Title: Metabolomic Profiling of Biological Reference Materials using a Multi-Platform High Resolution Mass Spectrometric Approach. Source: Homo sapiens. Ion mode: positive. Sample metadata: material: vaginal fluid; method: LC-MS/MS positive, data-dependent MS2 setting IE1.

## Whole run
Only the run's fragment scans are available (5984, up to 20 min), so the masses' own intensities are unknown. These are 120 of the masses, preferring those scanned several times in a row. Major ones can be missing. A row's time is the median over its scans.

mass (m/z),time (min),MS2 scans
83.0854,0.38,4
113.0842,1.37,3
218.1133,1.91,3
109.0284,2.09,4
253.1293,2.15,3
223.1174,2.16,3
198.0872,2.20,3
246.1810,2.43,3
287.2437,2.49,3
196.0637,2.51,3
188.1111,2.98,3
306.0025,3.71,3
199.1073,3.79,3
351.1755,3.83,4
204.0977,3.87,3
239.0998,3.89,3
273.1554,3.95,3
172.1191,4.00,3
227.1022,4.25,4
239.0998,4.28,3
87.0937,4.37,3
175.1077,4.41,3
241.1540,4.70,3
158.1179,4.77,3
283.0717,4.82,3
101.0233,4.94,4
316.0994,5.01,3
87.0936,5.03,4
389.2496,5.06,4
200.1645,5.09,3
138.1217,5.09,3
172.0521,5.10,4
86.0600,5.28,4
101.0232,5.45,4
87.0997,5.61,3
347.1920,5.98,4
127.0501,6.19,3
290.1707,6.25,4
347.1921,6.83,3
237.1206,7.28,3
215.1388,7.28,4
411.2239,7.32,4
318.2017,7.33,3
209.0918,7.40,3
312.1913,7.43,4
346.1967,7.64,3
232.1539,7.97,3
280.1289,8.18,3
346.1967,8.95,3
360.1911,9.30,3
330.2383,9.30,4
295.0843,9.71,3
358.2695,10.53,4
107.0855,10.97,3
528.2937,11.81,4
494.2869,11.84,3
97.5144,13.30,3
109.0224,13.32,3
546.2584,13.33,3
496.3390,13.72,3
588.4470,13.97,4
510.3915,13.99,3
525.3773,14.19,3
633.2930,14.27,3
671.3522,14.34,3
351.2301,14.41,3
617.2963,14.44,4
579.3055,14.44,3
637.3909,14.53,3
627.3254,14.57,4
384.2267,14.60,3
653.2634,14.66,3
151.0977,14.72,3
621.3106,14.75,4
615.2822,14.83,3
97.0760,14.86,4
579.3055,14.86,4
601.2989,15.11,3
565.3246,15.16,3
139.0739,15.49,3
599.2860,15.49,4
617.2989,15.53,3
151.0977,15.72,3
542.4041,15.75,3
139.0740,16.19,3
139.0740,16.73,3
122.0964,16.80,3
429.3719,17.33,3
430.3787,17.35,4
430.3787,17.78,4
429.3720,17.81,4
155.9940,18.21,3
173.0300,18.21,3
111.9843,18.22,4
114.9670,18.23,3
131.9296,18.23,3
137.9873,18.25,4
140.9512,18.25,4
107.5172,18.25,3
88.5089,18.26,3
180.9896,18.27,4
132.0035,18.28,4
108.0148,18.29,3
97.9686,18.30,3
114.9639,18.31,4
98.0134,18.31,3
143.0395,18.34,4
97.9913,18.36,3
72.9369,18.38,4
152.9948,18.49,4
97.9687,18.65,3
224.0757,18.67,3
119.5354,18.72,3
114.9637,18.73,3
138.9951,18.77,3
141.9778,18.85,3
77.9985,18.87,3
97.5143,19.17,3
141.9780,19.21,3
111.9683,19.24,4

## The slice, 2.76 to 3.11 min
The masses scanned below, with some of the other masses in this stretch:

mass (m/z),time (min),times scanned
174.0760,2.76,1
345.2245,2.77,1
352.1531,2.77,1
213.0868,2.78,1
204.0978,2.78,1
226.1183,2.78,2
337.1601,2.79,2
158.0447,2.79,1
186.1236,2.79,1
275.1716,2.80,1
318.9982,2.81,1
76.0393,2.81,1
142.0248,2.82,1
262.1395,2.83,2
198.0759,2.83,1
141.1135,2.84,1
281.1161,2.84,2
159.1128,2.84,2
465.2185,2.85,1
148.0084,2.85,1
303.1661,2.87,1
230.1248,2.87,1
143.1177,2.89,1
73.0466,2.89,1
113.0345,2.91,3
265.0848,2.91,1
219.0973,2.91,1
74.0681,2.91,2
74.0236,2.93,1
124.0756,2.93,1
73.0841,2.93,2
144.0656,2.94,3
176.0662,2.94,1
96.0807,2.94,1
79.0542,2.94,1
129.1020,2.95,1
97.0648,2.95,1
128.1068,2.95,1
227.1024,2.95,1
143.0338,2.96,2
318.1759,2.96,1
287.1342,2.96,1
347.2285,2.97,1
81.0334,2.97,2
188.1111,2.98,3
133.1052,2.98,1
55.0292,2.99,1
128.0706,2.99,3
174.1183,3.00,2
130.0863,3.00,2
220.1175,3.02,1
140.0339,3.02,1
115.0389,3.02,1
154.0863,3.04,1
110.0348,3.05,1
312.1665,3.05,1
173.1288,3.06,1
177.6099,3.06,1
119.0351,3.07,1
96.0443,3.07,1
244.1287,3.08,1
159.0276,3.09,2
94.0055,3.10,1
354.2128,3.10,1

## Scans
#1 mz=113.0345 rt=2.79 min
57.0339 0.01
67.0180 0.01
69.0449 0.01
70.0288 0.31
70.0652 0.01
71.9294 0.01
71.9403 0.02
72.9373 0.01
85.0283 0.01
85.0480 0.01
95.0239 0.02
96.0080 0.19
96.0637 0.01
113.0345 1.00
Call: C4H4N2O2, seen as [M+H]+. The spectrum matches Uracil, [nH]1ccc(=O)[nH]c1=O (MSI level 2).
Annotated peaks:
  69.0449 C3H5N2+ loss of CO2
  70.0288 C3H4NO+ loss of HNCO
  95.0239 C4H3N2O+ loss of H2O
  96.0080 C4H2NO2+ loss of NH3
  113.0345 C4H5N2O2+ (precursor)

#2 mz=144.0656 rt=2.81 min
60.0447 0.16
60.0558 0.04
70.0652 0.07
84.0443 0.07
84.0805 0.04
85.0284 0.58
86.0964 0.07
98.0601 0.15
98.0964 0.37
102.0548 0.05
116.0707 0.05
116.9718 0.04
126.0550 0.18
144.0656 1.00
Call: The ion is C6H10NO3+. Possibly formed in the source. Estimated probability 1.00.
Annotated peaks:
  60.0447 C2H6NO+ loss of C4H4O2
  70.0652 C4H8N+ loss of C2H2O3
  84.0443 C4H6NO+ loss of C2H4O2
  85.0284 C4H5O2+ loss of C2H5NO
  98.0601 C5H8NO+ loss of CH2O2
  102.0548 C4H8NO2+ loss of C2H2O
  116.0707 C5H10NO2+ loss of CO
  126.0550 C6H8NO2+ loss of H2O
  144.0656 C6H10NO3+ (precursor)

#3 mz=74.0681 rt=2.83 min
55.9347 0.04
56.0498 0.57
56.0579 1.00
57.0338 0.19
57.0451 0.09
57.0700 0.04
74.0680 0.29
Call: The ion is C4H9O+. What was isolated is the M+1 isotope of that ion.

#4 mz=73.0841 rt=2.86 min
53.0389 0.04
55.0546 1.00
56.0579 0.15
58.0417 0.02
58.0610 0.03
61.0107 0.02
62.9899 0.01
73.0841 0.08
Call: The ion is C4H10N+. What was isolated is the M+1 isotope of that ion. Estimated probability 0.98.

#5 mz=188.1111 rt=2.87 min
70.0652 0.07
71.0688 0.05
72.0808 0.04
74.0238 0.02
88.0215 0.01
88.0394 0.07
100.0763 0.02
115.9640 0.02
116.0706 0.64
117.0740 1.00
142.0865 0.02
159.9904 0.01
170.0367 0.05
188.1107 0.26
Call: The ion is C8H15N2O3+. What was isolated is the M+1 isotope of that ion.

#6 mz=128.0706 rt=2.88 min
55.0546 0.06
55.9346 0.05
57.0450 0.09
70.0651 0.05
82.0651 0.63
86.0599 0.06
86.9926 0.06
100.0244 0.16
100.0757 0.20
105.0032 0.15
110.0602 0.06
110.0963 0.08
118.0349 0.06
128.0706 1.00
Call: Ion formula probably C6H10NO2+. Estimated probability 0.72.
Annotated peaks:
  55.0546 C4H7+ loss of C2H3NO2
  70.0651 C4H8N+ loss of C2H2O2
  82.0651 C5H8N+ loss of CH2O2
  86.0599 C4H8NO+ loss of C2H2O
  100.0757 C5H10NO+ loss of CO
  110.0602 C6H8NO+ loss of H2O
  128.0706 C6H10NO2+ (precursor)

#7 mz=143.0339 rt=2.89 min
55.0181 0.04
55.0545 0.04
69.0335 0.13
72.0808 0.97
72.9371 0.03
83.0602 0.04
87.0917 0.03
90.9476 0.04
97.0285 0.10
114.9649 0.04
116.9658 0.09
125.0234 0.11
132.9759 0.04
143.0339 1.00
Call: C6H7O4+; most likely C6H6O4 as [M+H]+. No structure assigned.

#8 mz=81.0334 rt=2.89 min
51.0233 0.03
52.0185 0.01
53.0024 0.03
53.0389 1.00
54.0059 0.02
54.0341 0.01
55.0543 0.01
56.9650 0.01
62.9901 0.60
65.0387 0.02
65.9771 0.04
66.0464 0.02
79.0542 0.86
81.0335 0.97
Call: The ion is C5H5O+.

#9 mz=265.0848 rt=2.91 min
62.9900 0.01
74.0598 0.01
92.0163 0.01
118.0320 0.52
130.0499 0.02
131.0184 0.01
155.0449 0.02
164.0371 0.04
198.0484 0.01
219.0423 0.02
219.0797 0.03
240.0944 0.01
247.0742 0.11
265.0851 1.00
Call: C9H17N2O5S+; most likely C9H16N2O5S as [M+H]+. No structure assigned. Estimated probability 0.96.
Annotated peaks:
  118.0320 C4H8NOS+
  164.0371 C5H10NO3S+
  219.0797 C8H15N2O3S+ loss of CH2O2
  247.0742 C9H15N2O4S+ loss of H2O
  265.0851 C9H17N2O5S+ (precursor)

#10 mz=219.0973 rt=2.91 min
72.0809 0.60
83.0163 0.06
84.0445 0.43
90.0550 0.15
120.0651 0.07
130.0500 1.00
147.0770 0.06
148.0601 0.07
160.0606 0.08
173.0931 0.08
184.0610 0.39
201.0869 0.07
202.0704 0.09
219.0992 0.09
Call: C8H15N2O5+; most likely C8H14N2O5 as [M+H]+. No structure assigned. Estimated probability 0.94.
Candidates for C8H14N2O5 [M+H]+, with the chance of each:
  N-lactoylglutamine, CC(O)C(=O)NC(CCC(N)=O)C(=O)O (0.49)
  other (0.51)
Annotated peaks:
  72.0809 C4H10N+
  84.0445 C4H6NO+
  90.0550 C3H8NO2+
  120.0651 C4H10NO3+ loss of C4H5NO2
  130.0500 C5H8NO3+ loss of C3H7NO2
  147.0770 C5H11N2O3+ loss of C3H4O2
  148.0601 C5H10NO4+ loss of C3H5NO
  160.0606 C6H10NO4+ loss of C2H5NO
  184.0610 C8H10NO4+ loss of H2O + NH3
  201.0869 C8H13N2O4+ loss of H2O
  202.0704 C8H12NO5+ loss of NH3
  219.0992 C8H15N2O5+ (precursor)

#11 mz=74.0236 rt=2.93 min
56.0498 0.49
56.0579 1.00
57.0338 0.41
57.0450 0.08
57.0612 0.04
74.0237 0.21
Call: The ion is C2H4NO2+. Possibly formed in the source.

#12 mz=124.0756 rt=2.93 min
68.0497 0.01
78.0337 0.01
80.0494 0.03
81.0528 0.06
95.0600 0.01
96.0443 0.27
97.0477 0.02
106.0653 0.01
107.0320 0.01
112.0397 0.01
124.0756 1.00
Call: The ion is C7H10NO+. Estimated probability 1.00.
Annotated peaks:
  68.0497 C4H6N+ loss of C3H4O
  80.0494 C5H6N+ loss of C2H4O
  96.0443 C5H6NO+ loss of C2H4
  124.0756 C7H10NO+ (precursor)

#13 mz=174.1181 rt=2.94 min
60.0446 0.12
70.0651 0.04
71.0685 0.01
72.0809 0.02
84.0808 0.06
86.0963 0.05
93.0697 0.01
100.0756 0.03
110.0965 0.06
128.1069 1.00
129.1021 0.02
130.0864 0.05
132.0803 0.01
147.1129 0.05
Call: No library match. No formula scored well.

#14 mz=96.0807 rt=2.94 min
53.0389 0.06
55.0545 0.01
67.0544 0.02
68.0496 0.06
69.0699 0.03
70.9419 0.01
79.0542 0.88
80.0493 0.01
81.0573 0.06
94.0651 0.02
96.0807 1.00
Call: The ion is C6H10N+. Estimated probability 1.00.
Annotated peaks:
  53.0389 C4H5+ loss of C2H5N
  68.0496 C4H6N+ loss of C2H4
  79.0542 C6H7+ loss of NH3
  96.0807 C6H10N+ (precursor)

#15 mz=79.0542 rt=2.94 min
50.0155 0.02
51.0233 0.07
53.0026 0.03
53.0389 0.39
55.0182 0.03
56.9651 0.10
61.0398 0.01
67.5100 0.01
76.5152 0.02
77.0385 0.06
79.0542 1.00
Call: The ion is C6H7+. Estimated probability 1.00.
Candidates for C6H8O [M+H-H2O]+, with the chance of each:
  2-cyclohexen-1-one, O=C1C=CCCC1 (0.07)
  2,5-Dimethylfuran, Cc1ccc(C)o1 (0.03)
  other (0.90)
Annotated peaks:
  51.0233 C4H3+ loss of C2H4
  53.0389 C4H5+ loss of C2H2
  79.0542 C6H7+ (precursor)

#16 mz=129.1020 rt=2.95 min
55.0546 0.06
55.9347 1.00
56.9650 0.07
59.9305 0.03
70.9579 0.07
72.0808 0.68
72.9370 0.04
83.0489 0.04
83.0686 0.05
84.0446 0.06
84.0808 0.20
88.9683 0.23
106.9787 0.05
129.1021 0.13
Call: C6H13N2O+; most likely C6H12N2O as [M+H]+. No structure assigned.

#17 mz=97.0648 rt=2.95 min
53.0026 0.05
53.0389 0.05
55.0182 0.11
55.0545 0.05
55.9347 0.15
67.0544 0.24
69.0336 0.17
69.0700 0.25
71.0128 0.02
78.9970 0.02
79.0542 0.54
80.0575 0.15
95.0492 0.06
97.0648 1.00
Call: The ion is C6H9O+. Estimated probability 1.00.
Annotated peaks:
  53.0026 C3HO+ loss of C3H8
  53.0389 C4H5+ loss of C2H4O
  55.0182 C3H3O+ loss of C3H6
  55.0545 C4H7+ loss of C2H2O
  67.0544 C5H7+ loss of CH2O
  69.0336 C4H5O+ loss of C2H4
  69.0700 C5H9+ loss of CO
  79.0542 C6H7+ loss of H2O
  97.0648 C6H9O+ (precursor)

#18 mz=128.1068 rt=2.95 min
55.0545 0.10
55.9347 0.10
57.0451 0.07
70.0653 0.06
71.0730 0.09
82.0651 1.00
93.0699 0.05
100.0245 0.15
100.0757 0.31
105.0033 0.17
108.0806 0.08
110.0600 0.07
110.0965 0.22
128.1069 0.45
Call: The ion is C7H14NO+. Estimated probability 0.99.
Candidates for C7H13NO [M+H]+, with the chance of each:
  3-imino-5-methylhexan-2-one, CC(=O)C(=N)CC(C)C (0.11)
  1-(pyrrolidin-1-yl)propan-2-one, CC(=O)CN1CCCC1 (0.03)
  other (0.86)
Annotated peaks:
  55.0545 C4H7+ loss of C3H7NO
  70.0653 C4H8N+ loss of C3H6O
  82.0651 C5H8N+ loss of C2H6O
  93.0699 C7H9+ loss of H2O + NH3
  100.0757 C5H10NO+ loss of C2H4
  110.0965 C7H12N+ loss of H2O
  128.1069 C7H14NO+ (precursor)

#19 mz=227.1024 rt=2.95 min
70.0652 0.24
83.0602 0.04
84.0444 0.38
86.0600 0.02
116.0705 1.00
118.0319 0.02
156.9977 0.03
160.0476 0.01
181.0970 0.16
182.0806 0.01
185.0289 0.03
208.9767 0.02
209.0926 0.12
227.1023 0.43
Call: Neutral formula C10H14N2O4 ([M+H]+); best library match PyroGlu-Pro, SMILES O=C1CCC(C(=O)N2CCCC2C(=O)O)N1.
Annotated peaks:
  70.0652 C4H8N+ pyrrolinium (proline/pyrrolidine immonium)
  84.0444 C4H6NO+
  116.0705 C5H10NO2+
  181.0970 C9H13N2O2+ loss of CH2O2
  209.0926 C10H13N2O3+ loss of H2O
  227.1023 C10H15N2O4+ (precursor)

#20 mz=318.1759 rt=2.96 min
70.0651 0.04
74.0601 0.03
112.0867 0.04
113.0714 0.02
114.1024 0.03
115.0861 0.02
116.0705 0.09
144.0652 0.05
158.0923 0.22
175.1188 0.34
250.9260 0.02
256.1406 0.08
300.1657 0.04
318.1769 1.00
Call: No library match. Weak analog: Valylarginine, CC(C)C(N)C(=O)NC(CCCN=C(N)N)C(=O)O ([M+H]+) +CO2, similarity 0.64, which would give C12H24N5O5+. Tentative formulas, best first: C12H24N5O5+, score 0.46. Mass differences fit H2O to 300.1657. Small ions: 158.0923 C6H12N3O2+, 116.0705 C5H10NO2+, 115.0861 C5H11N2O+, 114.1024 C5H12N3+, 113.0714 C5H9N2O+, 112.0867 C5H10N3+, 74.0601 C3H8NO+, 70.0651 C4H8N+.

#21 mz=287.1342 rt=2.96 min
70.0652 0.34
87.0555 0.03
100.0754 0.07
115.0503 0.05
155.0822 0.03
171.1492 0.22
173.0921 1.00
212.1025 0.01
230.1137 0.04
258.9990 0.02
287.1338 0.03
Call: Likely NCC(=O)NCC(=O)N1CCCC1C(=O)NCC(=O)O or a close isomer (C11H18N4O5, [M+H]+). Estimated probability 0.74.
Annotated peaks:
  70.0652 C4H8N+
  100.0754 C5H10NO+
  115.0503 C4H7N2O2+
  171.1492 C9H19N2O+
  173.0921 C7H13N2O3+
  287.1338 C11H19N4O5+ (precursor)

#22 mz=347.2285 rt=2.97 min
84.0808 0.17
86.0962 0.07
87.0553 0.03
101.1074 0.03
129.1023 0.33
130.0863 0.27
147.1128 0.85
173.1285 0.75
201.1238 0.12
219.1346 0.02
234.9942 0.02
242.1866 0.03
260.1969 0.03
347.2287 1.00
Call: Tentatively isoleucylseryllysine, CCC(C)C(N)C(=O)NC(CO)C(=O)NC(CCCCN)C(=O)O or a related isomer (C15H30N4O5, [M+H]+). Estimated probability 0.52.
Annotated peaks:
  84.0808 C5H10N+
  86.0962 C5H12N+
  129.1023 C6H13N2O+
  130.0863 C6H12NO2+
  147.1128 C6H15N2O2+
  173.1285 C8H17N2O2+
  201.1238 C9H17N2O3+
  260.1969 C12H26N3O3+ loss of C3H5NO2
  347.2287 C15H31N4O5+ (precursor)

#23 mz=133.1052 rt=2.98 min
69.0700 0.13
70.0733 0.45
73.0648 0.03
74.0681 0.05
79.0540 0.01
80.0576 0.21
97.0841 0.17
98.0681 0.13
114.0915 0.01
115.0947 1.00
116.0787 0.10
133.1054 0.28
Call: The ion is C6H14NO2+. What was isolated is the M+1 isotope of that ion.

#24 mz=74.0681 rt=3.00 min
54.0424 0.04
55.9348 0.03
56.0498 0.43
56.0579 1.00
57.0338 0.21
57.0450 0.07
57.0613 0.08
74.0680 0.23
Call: The ion is C4H9O+. What was isolated is the M+1 isotope of that ion.

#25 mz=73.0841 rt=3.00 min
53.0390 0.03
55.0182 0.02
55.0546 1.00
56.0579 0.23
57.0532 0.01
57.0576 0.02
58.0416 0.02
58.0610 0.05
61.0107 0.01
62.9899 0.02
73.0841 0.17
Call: The ion is C4H10N+. What was isolated is the M+1 isotope of that ion. Estimated probability 0.98.

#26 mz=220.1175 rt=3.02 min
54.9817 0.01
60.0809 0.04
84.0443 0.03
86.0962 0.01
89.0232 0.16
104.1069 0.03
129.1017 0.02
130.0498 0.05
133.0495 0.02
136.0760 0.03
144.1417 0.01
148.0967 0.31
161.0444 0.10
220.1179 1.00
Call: C9H18NO5+; most likely C9H18NO5 as [M]+. No structure assigned. Estimated probability 0.78.
Candidates for C9H18NO5 [M]+, with the chance of each:
  CC(OC(=O)OCC[N+](C)(C)C)C(=O)O (in silico) (0.18)
  other (0.82)
Annotated peaks:
  60.0809 C3H10N+
  84.0443 C4H6NO+
  89.0232 C3H5O3+
  104.1069 C5H14NO+
  130.0498 C5H8NO3+ loss of C4H10O2
  133.0495 C5H9O4+ loss of C4H9NO
  136.0760 C8H10NO+
  148.0967 C6H14NO3+ loss of C3H4O2
  161.0444 C6H9O5+ loss of C3H9N
  220.1179 C9H18NO5+ (precursor)

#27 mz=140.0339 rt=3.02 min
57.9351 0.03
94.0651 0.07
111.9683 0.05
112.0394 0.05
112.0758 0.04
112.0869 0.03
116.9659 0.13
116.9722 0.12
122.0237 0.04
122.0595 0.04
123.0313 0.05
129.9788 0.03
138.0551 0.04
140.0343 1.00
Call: C6H6NO3+; most likely C6H5NO3 as [M+H]+. No structure assigned.

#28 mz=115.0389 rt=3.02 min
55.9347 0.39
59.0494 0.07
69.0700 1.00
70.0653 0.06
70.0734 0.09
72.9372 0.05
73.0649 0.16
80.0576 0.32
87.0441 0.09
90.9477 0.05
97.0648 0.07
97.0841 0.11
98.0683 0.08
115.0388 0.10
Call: C5H7O3+; most likely C5H6O3 as [M+H]+. No structure assigned. Much of the strong signal is not assigned to this ion.

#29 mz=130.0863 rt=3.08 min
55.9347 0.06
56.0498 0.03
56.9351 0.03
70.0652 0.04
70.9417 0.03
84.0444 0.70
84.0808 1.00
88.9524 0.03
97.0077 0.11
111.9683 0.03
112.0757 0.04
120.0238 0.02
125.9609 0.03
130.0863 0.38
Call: The ion is C6H12NO2+. Estimated probability 1.00.
Annotated peaks:
  70.0652 C4H8N+ loss of C2H4O2
  84.0444 C4H6NO+ loss of C2H6O
  84.0808 C5H10N+ loss of CH2O2
  130.0863 C6H12NO2+ (precursor)

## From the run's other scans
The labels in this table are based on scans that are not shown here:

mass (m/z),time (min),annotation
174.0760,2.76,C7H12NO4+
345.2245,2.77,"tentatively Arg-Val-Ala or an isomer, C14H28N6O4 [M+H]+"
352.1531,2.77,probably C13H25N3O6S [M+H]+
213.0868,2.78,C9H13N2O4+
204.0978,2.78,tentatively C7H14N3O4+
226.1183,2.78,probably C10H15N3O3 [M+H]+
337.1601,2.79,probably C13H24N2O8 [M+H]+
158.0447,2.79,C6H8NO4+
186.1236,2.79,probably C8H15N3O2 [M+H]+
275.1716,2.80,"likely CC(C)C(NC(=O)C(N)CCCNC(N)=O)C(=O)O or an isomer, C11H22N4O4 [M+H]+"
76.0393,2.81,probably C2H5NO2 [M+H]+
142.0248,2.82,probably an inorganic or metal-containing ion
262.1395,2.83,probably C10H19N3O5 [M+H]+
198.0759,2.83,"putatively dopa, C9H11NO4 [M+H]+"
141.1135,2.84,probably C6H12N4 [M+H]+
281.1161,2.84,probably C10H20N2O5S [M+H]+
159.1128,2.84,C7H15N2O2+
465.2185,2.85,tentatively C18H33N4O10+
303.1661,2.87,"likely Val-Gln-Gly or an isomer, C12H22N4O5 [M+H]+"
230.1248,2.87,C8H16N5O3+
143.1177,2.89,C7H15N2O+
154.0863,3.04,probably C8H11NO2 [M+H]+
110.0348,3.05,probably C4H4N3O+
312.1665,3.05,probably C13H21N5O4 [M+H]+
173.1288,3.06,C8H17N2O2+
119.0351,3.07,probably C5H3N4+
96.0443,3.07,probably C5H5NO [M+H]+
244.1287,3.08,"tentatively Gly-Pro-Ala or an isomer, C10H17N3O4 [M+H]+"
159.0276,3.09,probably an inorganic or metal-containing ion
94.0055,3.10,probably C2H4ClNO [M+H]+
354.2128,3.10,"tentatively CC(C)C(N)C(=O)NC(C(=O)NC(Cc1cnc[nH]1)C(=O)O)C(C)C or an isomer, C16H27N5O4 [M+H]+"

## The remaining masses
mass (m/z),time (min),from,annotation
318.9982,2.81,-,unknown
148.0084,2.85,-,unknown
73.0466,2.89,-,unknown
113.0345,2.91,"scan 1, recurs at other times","putatively Uracil, C4H4N2O2 [M+H]+ (perhaps background, or a peak's tail)"
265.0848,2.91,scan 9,probably C9H16N2O5S [M+H]+
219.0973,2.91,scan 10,probably C8H14N2O5 [M+H]+
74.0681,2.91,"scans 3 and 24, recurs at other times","perhaps an isotope peak of C4H9O+ (perhaps background, or a peak's tail)"
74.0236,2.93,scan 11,probably C2H4NO2+
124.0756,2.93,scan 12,C7H10NO+
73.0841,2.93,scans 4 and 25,perhaps an isotope peak of C4H10N+
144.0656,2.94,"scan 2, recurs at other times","C6H10NO3+ (perhaps background, or a peak's tail)"
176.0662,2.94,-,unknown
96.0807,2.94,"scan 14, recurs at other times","C6H10N+ (perhaps background, or a peak's tail)"
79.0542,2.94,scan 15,C6H7+
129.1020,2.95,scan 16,probably C6H12N2O [M+H]+
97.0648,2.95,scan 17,C6H9O+
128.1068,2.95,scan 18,C7H14NO+
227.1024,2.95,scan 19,"putatively PyroGlu-Pro, C10H14N2O4 [M+H]+"
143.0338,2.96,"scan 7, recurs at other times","probably C6H6O4 [M+H]+ (perhaps background, or a peak's tail)"
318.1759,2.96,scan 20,unknown
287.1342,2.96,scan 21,"likely NCC(=O)NCC(=O)N1CCCC1C(=O)NCC(=O)O or an isomer, C11H18N4O5 [M+H]+"
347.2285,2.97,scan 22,"tentatively isoleucylseryllysine or an isomer, C15H30N4O5 [M+H]+"
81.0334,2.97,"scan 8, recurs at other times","probably C5H5O+ (perhaps background, or a peak's tail)"
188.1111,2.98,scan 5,perhaps an isotope peak of C8H15N2O3+
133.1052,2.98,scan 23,perhaps an isotope peak of C6H14NO2+
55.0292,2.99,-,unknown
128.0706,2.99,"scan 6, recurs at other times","tentatively C6H10NO2+ (perhaps background, or a peak's tail)"
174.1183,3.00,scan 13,unknown
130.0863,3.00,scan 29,C6H12NO2+
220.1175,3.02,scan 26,probably C9H18NO5 [M]+
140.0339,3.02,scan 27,probably C6H5NO3 [M+H]+
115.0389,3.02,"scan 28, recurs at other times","probably C5H6O3 [M+H]+ (the spectrum may be mixed) (perhaps background, or a peak's tail)"
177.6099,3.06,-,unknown